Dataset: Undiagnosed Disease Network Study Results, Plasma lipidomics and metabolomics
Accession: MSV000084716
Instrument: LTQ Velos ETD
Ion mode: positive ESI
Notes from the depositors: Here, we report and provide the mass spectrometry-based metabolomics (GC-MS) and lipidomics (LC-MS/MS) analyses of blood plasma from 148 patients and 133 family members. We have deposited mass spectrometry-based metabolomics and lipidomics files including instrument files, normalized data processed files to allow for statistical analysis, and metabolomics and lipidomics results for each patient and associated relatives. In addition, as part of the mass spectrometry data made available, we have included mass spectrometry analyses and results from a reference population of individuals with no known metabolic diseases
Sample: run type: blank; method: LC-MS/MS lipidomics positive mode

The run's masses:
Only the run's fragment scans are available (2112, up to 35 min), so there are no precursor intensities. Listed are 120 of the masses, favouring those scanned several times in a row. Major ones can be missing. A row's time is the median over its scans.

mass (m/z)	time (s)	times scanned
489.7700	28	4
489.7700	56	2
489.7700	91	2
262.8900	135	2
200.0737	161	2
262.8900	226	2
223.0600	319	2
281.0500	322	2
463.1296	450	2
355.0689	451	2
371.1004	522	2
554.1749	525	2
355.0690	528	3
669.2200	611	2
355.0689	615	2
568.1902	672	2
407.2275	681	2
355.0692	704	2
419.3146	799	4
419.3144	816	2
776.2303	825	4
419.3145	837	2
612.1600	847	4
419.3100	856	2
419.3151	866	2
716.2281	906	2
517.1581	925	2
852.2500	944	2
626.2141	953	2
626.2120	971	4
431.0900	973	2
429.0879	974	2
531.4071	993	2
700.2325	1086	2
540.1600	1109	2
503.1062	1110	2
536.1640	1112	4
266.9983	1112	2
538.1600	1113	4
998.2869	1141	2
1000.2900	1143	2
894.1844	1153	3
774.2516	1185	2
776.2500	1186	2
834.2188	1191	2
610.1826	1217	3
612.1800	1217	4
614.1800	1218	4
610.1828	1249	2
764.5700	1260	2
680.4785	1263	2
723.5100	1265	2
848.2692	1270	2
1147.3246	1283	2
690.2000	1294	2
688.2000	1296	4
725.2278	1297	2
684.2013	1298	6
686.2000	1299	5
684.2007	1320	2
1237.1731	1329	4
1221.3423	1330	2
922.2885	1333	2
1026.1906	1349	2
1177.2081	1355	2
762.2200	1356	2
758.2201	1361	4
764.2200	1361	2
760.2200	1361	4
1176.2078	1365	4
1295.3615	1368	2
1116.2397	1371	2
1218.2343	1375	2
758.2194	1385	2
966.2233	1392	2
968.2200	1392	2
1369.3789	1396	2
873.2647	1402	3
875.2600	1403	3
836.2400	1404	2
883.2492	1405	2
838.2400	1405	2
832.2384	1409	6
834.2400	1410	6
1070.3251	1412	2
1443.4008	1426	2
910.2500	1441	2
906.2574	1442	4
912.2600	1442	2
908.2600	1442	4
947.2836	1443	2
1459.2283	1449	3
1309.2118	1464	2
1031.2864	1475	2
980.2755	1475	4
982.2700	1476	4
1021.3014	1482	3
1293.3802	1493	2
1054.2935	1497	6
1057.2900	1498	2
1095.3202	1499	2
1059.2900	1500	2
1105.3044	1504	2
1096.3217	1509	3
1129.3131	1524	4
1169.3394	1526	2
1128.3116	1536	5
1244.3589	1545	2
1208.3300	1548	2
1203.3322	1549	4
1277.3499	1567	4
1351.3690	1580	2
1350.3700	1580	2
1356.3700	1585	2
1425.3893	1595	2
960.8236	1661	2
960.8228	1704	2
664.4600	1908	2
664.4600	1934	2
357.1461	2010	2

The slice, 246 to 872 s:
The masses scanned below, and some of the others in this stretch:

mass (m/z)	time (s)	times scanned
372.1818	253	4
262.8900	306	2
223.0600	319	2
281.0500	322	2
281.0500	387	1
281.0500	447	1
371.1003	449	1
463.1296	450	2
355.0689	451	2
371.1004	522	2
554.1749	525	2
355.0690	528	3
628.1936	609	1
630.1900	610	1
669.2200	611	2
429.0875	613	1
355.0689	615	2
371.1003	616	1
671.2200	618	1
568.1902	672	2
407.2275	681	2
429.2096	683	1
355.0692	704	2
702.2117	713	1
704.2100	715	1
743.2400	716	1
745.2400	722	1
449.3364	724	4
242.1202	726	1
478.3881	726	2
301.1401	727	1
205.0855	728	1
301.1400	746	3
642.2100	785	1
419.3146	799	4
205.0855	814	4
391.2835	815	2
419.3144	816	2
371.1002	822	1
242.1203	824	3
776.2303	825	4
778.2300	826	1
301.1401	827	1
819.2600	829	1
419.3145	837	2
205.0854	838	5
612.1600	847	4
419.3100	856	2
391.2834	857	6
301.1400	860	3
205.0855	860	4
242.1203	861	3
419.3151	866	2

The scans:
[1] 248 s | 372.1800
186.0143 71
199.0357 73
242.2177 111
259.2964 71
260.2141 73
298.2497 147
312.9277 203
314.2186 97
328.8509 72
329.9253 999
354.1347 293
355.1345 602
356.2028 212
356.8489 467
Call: Ion formula probably C21H26NO5+. Much of the strong signal is not assigned to this ion.

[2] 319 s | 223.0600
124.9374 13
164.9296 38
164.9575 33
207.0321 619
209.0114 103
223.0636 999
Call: Likely siloxane background ion.

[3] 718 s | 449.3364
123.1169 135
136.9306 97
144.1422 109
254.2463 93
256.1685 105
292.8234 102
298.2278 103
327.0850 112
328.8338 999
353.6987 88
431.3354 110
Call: Ion formula probably C26H45N2O4+. This scan alone may not settle the call.

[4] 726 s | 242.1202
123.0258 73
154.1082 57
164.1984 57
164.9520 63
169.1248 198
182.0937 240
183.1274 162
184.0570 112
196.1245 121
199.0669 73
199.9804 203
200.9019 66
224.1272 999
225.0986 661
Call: Ion formula probably C12H20NO2S+. Much of the strong signal is not assigned to this ion.

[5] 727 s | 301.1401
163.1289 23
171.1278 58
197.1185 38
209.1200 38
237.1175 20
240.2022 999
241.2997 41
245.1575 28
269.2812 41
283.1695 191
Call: Ion formula probably C16H22NaO4+. This scan alone may not settle the call.

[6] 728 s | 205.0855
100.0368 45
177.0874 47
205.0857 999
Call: Ion formula probably C12H13O3+. This scan alone may not settle the call.

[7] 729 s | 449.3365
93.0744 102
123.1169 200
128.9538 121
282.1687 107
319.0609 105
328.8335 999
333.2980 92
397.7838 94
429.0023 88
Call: Ion formula probably C26H45N2O4+. This scan alone may not settle the call.

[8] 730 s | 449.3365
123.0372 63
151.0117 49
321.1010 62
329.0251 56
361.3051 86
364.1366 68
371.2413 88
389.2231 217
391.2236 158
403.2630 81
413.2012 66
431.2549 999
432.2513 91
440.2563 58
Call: Ion formula probably C26H45N2O4+. This scan alone may not settle the call. Much of the strong signal is not assigned to this ion.

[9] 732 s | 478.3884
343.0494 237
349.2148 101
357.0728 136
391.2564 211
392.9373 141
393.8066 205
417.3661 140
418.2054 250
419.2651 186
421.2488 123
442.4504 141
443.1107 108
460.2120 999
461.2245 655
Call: Ion formula probably C29H52NO4+. This scan alone may not settle the call. Much of the strong signal is not assigned to this ion.

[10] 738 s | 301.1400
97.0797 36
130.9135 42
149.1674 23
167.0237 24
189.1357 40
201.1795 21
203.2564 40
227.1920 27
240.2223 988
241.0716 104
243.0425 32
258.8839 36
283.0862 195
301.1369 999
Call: Ion formula C16H22NaO4+; adduct and structure open. This ion alone may not settle the call.

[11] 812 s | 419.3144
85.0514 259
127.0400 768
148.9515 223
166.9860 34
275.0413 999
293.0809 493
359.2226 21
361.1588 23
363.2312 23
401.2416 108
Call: Ion formula C26H43O4+; adduct and structure open. This scan alone may not settle the call. Much of the strong signal is not assigned to this ion.

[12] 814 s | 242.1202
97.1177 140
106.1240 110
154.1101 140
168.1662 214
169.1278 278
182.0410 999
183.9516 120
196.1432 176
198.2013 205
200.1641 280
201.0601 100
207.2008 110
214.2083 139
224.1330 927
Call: Ion formula probably C12H20NO2S+. This scan alone may not settle the call. Much of the strong signal is not assigned to this ion.

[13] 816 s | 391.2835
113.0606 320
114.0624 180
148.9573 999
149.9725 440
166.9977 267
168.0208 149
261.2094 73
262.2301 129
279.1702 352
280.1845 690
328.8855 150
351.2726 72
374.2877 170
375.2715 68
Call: Ion formula probably C24H39O4+. This scan alone may not settle the call. Much of the strong signal is not assigned to this ion.

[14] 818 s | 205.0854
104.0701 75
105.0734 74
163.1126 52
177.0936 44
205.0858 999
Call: Ion formula probably C12H13O3+. This scan alone may not settle the call.

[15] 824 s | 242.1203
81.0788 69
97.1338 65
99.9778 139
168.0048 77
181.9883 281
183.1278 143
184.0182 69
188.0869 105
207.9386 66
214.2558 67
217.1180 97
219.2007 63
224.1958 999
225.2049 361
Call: Ion formula probably C12H20NO2S+. This scan alone may not settle the call. Much of the strong signal is not assigned to this ion.

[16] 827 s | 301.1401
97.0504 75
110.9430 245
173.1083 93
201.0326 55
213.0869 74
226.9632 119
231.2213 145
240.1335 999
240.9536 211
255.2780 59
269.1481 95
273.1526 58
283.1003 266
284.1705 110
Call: Ion formula probably C16H22NaO4+. This scan alone may not settle the call.

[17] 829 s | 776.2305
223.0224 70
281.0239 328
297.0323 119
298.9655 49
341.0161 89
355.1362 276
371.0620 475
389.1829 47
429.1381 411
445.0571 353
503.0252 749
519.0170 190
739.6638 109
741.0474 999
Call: Likely siloxane background ion. This scan alone may not settle the call.

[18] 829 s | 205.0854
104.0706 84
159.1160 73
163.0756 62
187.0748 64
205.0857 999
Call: Precursor loses H2O to 187.0748, C2H2O to 163.0756. C12H13O3+; most likely C12H12O3 as [M+H]+. No structure assigned.

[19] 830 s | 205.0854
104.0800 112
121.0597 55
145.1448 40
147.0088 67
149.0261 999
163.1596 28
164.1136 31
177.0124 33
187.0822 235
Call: Ion formula C12H13O3+; adduct and structure open. This scan alone may not settle the call. Much of the strong signal is not assigned to this ion.

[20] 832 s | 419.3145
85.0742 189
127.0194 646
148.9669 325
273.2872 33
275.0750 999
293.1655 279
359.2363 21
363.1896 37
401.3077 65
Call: Ion formula C26H43O4+; adduct and structure open. This scan alone may not settle the call. Much of the strong signal is not assigned to this ion.

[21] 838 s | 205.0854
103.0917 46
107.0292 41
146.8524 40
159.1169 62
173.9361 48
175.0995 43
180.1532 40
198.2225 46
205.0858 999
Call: Ion formula probably C12H13O3+. This scan alone may not settle the call.

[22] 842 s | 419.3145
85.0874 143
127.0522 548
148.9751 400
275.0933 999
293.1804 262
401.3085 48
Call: Ion formula C26H43O4+; adduct and structure open. This scan alone may not settle the call. Much of the strong signal is not assigned to this ion.

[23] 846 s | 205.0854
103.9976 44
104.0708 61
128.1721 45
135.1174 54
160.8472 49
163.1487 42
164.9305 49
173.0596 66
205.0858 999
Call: Precursor loses CH4O to 173.0596. Ion formula probably C12H13O3+. This scan alone may not settle the call.

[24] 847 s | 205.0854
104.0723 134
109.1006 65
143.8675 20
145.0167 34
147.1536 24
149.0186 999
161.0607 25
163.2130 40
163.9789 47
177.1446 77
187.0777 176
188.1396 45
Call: Ion formula probably C12H13O3+. Much of the strong signal is not assigned to this ion.

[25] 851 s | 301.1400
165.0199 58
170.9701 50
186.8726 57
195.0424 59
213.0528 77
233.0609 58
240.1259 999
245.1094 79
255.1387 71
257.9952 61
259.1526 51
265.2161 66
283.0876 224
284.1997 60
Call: Ion formula C16H22NaO4+; adduct and structure open. This ion alone may not settle the call.

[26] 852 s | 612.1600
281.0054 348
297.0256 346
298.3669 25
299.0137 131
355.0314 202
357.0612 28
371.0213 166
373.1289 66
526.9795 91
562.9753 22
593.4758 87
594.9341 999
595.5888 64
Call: Likely siloxane background ion. This scan alone may not settle the call.

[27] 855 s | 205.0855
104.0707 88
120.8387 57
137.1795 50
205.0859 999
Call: Ion formula probably C12H13O3+. This scan alone may not settle the call.

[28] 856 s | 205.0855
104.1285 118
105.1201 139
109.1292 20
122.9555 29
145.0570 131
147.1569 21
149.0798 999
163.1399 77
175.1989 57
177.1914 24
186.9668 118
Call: Ion formula probably C12H13O3+. This scan alone may not settle the call. Much of the strong signal is not assigned to this ion.

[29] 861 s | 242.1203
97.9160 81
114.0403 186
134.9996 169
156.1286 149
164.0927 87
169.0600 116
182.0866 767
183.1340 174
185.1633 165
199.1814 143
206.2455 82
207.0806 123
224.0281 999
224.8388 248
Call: Ion formula probably C12H20NO2S+. This scan alone may not settle the call. Much of the strong signal is not assigned to this ion.

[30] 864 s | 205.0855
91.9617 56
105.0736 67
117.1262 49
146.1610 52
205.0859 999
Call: Ion formula probably C12H13O3+. This scan alone may not settle the call.

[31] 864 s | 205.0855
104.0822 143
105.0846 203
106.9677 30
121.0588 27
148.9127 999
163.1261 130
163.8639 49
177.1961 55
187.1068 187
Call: Ion formula probably C12H13O3+. This scan alone may not settle the call. Much of the strong signal is not assigned to this ion.

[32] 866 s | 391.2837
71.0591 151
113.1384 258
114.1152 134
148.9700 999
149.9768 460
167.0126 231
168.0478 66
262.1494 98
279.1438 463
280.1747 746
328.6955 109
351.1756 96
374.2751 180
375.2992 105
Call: Ion formula probably C24H39O4+. This scan alone may not settle the call. Much of the strong signal is not assigned to this ion.

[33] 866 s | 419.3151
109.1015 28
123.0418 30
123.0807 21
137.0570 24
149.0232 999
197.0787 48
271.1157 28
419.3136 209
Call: [M+H]+ of C26H42O4; a weak lead is Diisononyl phthalate, CC(C)CCCCCCOC(=O)c1ccccc1C(=O)OCCCCCCC(C)C or something close to it. Class: Benzene and substituted derivatives.

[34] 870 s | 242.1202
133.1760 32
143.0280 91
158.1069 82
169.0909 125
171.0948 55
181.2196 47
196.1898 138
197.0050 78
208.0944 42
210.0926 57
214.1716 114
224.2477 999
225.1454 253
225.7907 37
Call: Ion formula probably C12H20NO2S+. This scan alone may not settle the call. Much of the strong signal is not assigned to this ion.

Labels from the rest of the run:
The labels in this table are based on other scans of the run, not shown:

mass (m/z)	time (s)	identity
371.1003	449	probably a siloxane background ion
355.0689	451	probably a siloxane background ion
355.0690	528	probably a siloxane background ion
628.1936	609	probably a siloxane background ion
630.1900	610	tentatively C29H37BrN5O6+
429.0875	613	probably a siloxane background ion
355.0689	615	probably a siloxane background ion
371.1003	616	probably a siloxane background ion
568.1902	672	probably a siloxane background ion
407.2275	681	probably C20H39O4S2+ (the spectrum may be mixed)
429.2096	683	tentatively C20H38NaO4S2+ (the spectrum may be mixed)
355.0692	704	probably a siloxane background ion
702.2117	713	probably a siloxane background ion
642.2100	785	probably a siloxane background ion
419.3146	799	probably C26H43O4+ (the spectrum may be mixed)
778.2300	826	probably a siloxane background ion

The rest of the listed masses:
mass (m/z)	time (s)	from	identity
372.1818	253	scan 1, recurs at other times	tentatively C21H26NO5+ (the spectrum may be mixed) (perhaps background, or a peak's tail)
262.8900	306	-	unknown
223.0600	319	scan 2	probably a siloxane background ion
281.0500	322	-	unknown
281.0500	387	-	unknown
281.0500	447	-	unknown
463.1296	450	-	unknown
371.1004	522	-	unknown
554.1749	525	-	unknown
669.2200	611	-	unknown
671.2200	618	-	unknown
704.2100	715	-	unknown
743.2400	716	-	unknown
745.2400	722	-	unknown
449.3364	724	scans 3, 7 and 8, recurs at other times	tentatively C26H45N2O4+ (perhaps background, or a peak's tail)
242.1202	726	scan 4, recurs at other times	tentatively C12H20NO2S+ (the spectrum may be mixed) (perhaps background, or a peak's tail)
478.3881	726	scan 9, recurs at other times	tentatively C29H52NO4+ (the spectrum may be mixed) (perhaps background, or a peak's tail)
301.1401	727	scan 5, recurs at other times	tentatively C16H22NaO4+ (perhaps background, or a peak's tail)
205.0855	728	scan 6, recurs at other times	tentatively C12H13O3+ (perhaps background, or a peak's tail)
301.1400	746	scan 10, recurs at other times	probably C16H22NaO4+ (perhaps background, or a peak's tail)
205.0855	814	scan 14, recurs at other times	tentatively C12H13O3+ (perhaps background, or a peak's tail)
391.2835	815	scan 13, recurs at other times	tentatively C24H39O4+ (the spectrum may be mixed) (perhaps background, or a peak's tail)
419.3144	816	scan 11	probably C26H43O4+ (the spectrum may be mixed)
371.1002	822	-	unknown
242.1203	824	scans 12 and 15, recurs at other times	tentatively C12H20NO2S+ (the spectrum may be mixed) (perhaps background, or a peak's tail)
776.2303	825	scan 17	probably a siloxane background ion
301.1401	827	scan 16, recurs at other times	tentatively C16H22NaO4+ (perhaps background, or a peak's tail)
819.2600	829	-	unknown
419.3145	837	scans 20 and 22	probably C26H43O4+ (the spectrum may be mixed)
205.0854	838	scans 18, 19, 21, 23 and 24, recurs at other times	probably C12H12O3 [M+H]+ (perhaps background, or a peak's tail)
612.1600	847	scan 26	probably a siloxane background ion
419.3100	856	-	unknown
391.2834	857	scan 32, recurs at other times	tentatively C24H39O4+ (the spectrum may be mixed) (perhaps background, or a peak's tail)
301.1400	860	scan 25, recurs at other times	probably C16H22NaO4+ (perhaps background, or a peak's tail)
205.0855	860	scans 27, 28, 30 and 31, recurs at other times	tentatively C12H13O3+ (perhaps background, or a peak's tail)
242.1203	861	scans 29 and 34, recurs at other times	tentatively C12H20NO2S+ (the spectrum may be mixed) (perhaps background, or a peak's tail)
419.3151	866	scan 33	tentatively Diisononyl phthalate or an isomer, C26H42O4 [M+H]+, usually a lab contaminant